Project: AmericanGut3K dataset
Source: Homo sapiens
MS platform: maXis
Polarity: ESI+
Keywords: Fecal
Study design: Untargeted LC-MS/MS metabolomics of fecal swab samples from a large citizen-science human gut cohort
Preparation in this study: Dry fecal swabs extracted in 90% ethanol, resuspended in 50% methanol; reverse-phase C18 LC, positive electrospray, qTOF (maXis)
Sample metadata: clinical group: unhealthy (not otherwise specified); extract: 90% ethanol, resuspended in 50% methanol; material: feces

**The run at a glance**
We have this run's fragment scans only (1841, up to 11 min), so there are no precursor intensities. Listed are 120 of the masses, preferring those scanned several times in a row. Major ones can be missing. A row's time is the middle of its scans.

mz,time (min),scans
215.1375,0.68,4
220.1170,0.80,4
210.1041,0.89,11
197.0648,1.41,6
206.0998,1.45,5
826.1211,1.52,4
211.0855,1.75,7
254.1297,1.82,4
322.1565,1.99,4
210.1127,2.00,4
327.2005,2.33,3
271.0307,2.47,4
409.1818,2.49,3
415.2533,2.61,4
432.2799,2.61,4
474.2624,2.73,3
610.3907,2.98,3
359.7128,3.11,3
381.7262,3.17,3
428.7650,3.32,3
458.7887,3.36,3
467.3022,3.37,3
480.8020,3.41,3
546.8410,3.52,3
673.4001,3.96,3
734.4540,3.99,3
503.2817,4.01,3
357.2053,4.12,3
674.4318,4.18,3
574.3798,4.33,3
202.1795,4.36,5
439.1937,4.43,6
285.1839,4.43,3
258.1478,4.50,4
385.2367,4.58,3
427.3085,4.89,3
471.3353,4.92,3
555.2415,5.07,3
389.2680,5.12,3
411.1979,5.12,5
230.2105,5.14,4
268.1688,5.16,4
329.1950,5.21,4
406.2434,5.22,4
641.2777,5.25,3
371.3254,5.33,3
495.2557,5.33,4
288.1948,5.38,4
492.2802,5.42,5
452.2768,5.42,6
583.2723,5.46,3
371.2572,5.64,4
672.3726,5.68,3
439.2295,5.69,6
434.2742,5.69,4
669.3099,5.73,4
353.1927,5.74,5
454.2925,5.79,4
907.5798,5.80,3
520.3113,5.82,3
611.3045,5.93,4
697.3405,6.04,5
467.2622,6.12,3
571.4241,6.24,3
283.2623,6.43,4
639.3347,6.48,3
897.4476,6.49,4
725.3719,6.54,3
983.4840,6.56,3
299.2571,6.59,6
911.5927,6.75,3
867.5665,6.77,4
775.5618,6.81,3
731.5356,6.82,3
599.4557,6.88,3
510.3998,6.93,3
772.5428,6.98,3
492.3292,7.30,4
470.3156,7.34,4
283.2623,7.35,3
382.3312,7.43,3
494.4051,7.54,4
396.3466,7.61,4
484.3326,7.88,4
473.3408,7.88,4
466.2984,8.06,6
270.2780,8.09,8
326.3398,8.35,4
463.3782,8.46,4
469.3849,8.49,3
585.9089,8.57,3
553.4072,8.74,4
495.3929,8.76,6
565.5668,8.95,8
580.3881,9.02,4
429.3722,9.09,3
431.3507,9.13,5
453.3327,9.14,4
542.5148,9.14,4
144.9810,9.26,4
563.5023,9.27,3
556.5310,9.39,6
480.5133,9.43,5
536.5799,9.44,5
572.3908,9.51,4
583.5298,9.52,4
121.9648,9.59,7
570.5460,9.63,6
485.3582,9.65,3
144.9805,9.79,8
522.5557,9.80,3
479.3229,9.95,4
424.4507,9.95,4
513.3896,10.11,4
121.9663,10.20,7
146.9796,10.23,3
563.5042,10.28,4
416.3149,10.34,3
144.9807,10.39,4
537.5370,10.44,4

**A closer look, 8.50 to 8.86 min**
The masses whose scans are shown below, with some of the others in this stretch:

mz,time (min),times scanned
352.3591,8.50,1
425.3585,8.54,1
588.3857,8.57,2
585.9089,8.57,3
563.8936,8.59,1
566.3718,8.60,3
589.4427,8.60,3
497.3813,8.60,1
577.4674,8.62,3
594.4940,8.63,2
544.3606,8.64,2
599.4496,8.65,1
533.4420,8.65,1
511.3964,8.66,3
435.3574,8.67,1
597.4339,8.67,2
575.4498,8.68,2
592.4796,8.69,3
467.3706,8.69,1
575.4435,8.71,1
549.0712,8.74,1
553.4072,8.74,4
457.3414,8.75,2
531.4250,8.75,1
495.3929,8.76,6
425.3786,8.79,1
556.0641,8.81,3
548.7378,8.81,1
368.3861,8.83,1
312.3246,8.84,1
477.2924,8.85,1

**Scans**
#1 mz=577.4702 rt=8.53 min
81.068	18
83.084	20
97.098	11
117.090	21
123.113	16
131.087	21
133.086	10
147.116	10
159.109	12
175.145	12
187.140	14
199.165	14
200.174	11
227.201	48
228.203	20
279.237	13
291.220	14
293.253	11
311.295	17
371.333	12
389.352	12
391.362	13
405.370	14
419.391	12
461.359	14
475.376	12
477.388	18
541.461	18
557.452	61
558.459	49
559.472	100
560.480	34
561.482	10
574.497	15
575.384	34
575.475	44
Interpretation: Tentative composition C32H65O8+. This scan alone may not settle the call. Much of the strong signal is not assigned to this ion.

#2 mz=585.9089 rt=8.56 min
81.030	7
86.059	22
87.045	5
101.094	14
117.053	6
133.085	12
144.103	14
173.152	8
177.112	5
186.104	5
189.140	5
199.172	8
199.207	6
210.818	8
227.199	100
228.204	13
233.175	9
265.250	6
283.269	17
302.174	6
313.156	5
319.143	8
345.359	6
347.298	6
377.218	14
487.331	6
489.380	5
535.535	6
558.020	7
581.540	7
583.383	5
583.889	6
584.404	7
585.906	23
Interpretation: Small ions: 117.053 C5H9O3+, 87.045 C4H7O2+, 86.059 C4H8NO+.

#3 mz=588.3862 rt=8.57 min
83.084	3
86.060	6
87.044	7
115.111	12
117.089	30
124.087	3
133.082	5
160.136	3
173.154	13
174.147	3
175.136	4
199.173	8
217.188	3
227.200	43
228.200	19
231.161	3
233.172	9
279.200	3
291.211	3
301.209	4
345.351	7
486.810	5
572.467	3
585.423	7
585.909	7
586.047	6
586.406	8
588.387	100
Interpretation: Small ions: 173.154 C10H21O2+, 87.044 C4H7O2+, 86.060 C4H8NO+, 83.084 C6H11+.

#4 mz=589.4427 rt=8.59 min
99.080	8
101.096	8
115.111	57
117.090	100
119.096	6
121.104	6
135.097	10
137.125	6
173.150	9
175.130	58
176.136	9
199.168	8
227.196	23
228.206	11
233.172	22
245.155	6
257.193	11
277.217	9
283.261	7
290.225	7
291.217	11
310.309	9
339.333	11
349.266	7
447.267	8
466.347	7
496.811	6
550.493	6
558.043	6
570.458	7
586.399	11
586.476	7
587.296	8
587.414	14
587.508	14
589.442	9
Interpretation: Tentative composition C36H61O6+. This scan alone may not settle the call. Confidence 0.78.
Fragment ions:
- 99.080 = C6H11O+
- 101.096 = C6H13O+
- 115.111 = C7H15O+
- 117.090 = C6H13O2+
- 175.130 = C9H19O3+
- 199.168 = C12H23O2+
- 233.172 = C12H25O4+
- 277.217 = C18H29O2+
- 283.261 = C18H35O2+
- 291.217 = C15H31O5+
- 589.442 = C36H61O6+ precursor

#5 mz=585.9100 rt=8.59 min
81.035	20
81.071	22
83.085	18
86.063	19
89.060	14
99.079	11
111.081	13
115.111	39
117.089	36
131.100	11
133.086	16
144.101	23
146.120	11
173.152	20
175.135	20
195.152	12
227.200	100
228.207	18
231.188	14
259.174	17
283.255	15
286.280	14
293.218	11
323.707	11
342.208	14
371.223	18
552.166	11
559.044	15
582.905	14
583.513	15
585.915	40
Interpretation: Small ions: 89.060 C4H9O2+, 83.085 C6H11+, 81.071 C6H9+.

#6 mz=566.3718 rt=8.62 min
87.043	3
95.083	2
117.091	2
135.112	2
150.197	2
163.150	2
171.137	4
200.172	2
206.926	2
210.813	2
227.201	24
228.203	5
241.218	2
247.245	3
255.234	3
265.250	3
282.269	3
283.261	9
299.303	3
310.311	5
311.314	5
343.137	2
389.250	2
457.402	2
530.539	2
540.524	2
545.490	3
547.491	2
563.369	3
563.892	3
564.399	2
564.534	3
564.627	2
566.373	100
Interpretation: Small ions: 117.091 C6H13O2+, 87.043 C4H7O2+.

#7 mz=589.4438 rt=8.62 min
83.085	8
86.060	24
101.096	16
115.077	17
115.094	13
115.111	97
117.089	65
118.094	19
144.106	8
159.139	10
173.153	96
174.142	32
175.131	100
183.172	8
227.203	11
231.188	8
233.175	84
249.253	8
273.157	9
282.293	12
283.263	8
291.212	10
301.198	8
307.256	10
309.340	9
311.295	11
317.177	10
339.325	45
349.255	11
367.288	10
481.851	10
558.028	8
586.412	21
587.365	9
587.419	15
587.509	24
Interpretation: Tentative composition C36H61O6+. This scan alone may not settle the call. Confidence 0.78.
Fragment ions:
- 83.085 = C6H11+
- 101.096 = C6H13O+
- 115.111 = C7H15O+
- 117.089 = C6H13O2+
- 173.153 = C10H21O2+
- 175.131 = C9H19O3+
- 183.172 = C12H23O+
- 233.175 = C12H25O4+
- 283.263 = C18H35O2+
- 291.212 = C15H31O5+
- 301.198 = C16H29O5+
- 311.295 = C20H39O2+
- 339.325 = C22H43O2+
- 349.255 = C18H37O6+

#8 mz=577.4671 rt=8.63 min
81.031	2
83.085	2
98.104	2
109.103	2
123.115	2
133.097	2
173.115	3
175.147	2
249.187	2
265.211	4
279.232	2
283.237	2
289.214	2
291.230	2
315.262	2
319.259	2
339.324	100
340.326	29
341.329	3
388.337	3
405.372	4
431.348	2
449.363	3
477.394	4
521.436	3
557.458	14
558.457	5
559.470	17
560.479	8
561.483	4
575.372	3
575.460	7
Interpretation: Likely formula C32H64O8 ([M+H]+, ion C32H65O8+). Confidence 0.92.
Chance of each structure for C32H64O8 [M+H]+:
- CCCCCCCCCCCCCCCCCC(=O)OCCCCOCCOCCOCCOCCOCCO: 0.19
- CCCCCCCCCCCCCCCCCCCC(=O)OCCOCCOCCOCCOCCOCCO (in silico): 0.13
- CCCCCCCCC=CCCCCCCCCOCCOCCOCCOCCOCCOCCOCCO: 0.03
- not listed: 0.65
Fragment ions:
- 339.324 = C22H43O2+
- 477.394 = C30H53O4+

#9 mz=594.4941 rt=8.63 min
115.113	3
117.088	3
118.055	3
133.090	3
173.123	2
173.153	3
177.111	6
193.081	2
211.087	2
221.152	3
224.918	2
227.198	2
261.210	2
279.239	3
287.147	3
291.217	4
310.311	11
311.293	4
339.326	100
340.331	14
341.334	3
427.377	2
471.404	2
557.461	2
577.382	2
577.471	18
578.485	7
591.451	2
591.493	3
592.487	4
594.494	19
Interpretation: Comes out with scan 8, and the two masses fit one molecule, C32H64O8, as [M+H]+ there and [M+NH4]+ here. So this ion is probably C32H68NO8+.

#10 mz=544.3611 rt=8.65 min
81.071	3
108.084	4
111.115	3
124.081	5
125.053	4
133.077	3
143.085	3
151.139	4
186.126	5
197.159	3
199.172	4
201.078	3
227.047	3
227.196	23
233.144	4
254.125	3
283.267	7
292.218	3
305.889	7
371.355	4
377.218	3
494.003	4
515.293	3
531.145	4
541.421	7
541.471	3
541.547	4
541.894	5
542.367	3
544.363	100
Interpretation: Tentative composition C27H55KNO7+. This ion alone may not settle the call.

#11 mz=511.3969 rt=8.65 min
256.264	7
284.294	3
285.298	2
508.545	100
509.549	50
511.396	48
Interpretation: Tentative composition C28H56NaO6+. This scan alone may not settle the call. Much of the strong signal is not assigned to this ion.

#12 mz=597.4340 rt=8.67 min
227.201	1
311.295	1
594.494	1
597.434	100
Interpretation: Tentative composition C32H62NaO8+. This ion alone may not settle the call. Confidence 0.82.
Fragment ions:
- 227.201 = C14H27O2+
- 311.295 = C20H39O2+
- 597.434 = C32H62NaO8+ precursor

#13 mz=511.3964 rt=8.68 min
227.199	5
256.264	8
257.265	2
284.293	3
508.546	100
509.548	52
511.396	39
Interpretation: Tentative composition C28H56NaO6+. This scan alone may not settle the call. Much of the strong signal is not assigned to this ion.

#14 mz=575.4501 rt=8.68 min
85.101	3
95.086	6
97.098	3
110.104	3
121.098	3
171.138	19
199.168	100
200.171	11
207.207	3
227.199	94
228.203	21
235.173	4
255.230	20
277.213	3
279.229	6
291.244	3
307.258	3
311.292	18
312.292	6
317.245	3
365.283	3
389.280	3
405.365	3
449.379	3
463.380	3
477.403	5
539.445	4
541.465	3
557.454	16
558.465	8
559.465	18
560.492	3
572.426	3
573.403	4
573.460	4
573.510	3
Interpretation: Tentatively CCCCCCCCCCCC(=O)OCCOCCOCCOCCOCCOC(=O)CCCCCCCCC or a related isomer (C32H62O8, [M+H]+). Confidence 0.68. Likely class: Glycerolipids.
Fragment ions:
- 95.086 = C7H11+
- 171.138 = C10H19O2+
- 199.168 = C12H23O2+
- 227.199 = C14H27O2+
- 255.230 = C16H31O2+
- 279.229 = C18H31O2+
- 311.292 = C20H39O2+

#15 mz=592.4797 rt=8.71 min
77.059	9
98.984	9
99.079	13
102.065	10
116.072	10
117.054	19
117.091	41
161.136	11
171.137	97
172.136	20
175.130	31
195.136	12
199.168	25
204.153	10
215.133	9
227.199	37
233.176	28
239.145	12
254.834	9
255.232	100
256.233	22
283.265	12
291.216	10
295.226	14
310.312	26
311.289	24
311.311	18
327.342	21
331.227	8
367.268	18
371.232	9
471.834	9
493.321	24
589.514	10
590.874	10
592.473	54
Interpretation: Comes out with scan 14, and the two masses fit one molecule, C32H62O8, as [M+H]+ there and [M+NH4]+ here. So this ion is probably C32H66NO8+.
Fragment ions:
- 77.059 = C3H9O2+
- 99.079 = C6H11O+
- 117.054 = C5H9O3+
- 117.091 = C6H13O2+
- 171.137 = C10H19O2+
- 195.136 = C12H19O2+
- 199.168 = C12H23O2+
- 227.199 = C14H27O2+
- 255.232 = C16H31O2+
- 291.216 = C15H31O5+
- 295.226 = C18H31O3+
- 367.268 = C18H39O7+
- 592.473 = C32H66NO8+ precursor

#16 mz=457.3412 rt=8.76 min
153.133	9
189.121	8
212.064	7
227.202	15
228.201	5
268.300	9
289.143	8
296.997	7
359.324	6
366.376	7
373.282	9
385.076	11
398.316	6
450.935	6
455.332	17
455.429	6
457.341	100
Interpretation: Tentative composition C28H45N2O3+. This scan alone may not settle the call.

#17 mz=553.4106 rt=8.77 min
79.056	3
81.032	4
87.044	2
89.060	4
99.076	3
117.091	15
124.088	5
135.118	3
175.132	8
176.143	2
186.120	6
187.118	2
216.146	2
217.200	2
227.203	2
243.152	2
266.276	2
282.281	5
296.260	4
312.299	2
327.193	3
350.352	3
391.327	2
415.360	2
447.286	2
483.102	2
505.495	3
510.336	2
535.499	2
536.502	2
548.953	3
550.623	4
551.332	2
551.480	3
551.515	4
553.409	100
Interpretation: Tentative composition C30H58NaO7+. This ion alone may not settle the call.

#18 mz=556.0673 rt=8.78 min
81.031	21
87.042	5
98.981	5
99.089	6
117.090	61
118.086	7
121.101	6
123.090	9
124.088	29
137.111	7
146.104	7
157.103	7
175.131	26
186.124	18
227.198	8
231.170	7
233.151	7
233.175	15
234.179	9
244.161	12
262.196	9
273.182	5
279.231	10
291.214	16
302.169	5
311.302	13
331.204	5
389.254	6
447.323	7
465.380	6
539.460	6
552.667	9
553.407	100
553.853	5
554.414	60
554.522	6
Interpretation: Small ions: 121.101 C9H13+, 118.086 C5H12NO2+, 87.042 C4H7O2+.

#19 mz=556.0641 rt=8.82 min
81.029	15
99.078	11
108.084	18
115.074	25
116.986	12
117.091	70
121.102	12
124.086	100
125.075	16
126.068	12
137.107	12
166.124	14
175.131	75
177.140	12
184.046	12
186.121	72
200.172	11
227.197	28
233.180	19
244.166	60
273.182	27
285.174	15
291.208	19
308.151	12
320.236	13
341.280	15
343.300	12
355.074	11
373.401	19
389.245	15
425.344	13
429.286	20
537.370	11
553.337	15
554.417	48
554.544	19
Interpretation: Small ions: 137.107 C8H13N2+, 121.102 C9H13+.

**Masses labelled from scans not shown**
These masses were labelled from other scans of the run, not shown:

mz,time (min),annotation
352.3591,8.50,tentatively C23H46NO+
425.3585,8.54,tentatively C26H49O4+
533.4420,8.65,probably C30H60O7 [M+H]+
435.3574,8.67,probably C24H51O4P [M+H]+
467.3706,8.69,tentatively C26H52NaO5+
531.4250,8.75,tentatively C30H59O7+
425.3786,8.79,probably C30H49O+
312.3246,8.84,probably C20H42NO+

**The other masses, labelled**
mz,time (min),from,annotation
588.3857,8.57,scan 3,unlabelled
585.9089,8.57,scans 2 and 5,unlabelled
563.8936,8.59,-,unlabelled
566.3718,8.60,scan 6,unlabelled
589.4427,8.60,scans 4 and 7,tentatively C36H61O6+
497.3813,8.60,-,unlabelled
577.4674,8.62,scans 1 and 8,probably C32H64O8 [M+H]+
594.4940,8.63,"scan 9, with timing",probably [M+NH4]+ of the molecule that gives 577.4674 (C32H64O8)
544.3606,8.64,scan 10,tentatively C27H55KNO7+
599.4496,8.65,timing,probably [M+Na]+ of the molecule that gives 577.4674 (C32H64O8)
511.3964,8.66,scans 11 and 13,tentatively C28H56NaO6+ (the spectrum may be mixed)
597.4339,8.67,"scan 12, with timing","probably [M+Na]+ of the molecule that gives 575.4498 (C32H62O8), usually a lab contaminant"
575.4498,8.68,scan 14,"tentatively CCCCCCCCCCCC(=O)OCCOCCOCCOCCOCCOC(=O)CCCCCCCCC or an isomer, C32H62O8 [M+H]+, usually a lab contaminant"
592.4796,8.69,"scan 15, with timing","probably [M+NH4]+ of the molecule that gives 575.4498 (C32H62O8), usually a lab contaminant"
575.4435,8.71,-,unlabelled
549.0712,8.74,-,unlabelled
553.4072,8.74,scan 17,tentatively C30H58NaO7+
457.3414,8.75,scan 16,tentatively C28H45N2O3+
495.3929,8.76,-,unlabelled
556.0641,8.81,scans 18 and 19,unlabelled
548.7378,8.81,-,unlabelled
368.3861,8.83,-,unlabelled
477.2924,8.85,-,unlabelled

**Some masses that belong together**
- At 8.62 min, 3 masses probably come from one molecule, C32H64O8: 577.4674 [M+H]+, 599.4496 [M+Na]+ and 594.4940 [M+NH4]+.
- At 8.68 min, 3 masses probably come from one molecule, tentatively CCCCCCCCCCCC(=O)OCCOCCOCCOCCOCCOC(=O)CCCCCCCCC or an isomer (C32H62O8), usually a lab contaminant: 575.4498 [M+H]+, 597.4339 [M+Na]+ and 592.4796 [M+NH4]+.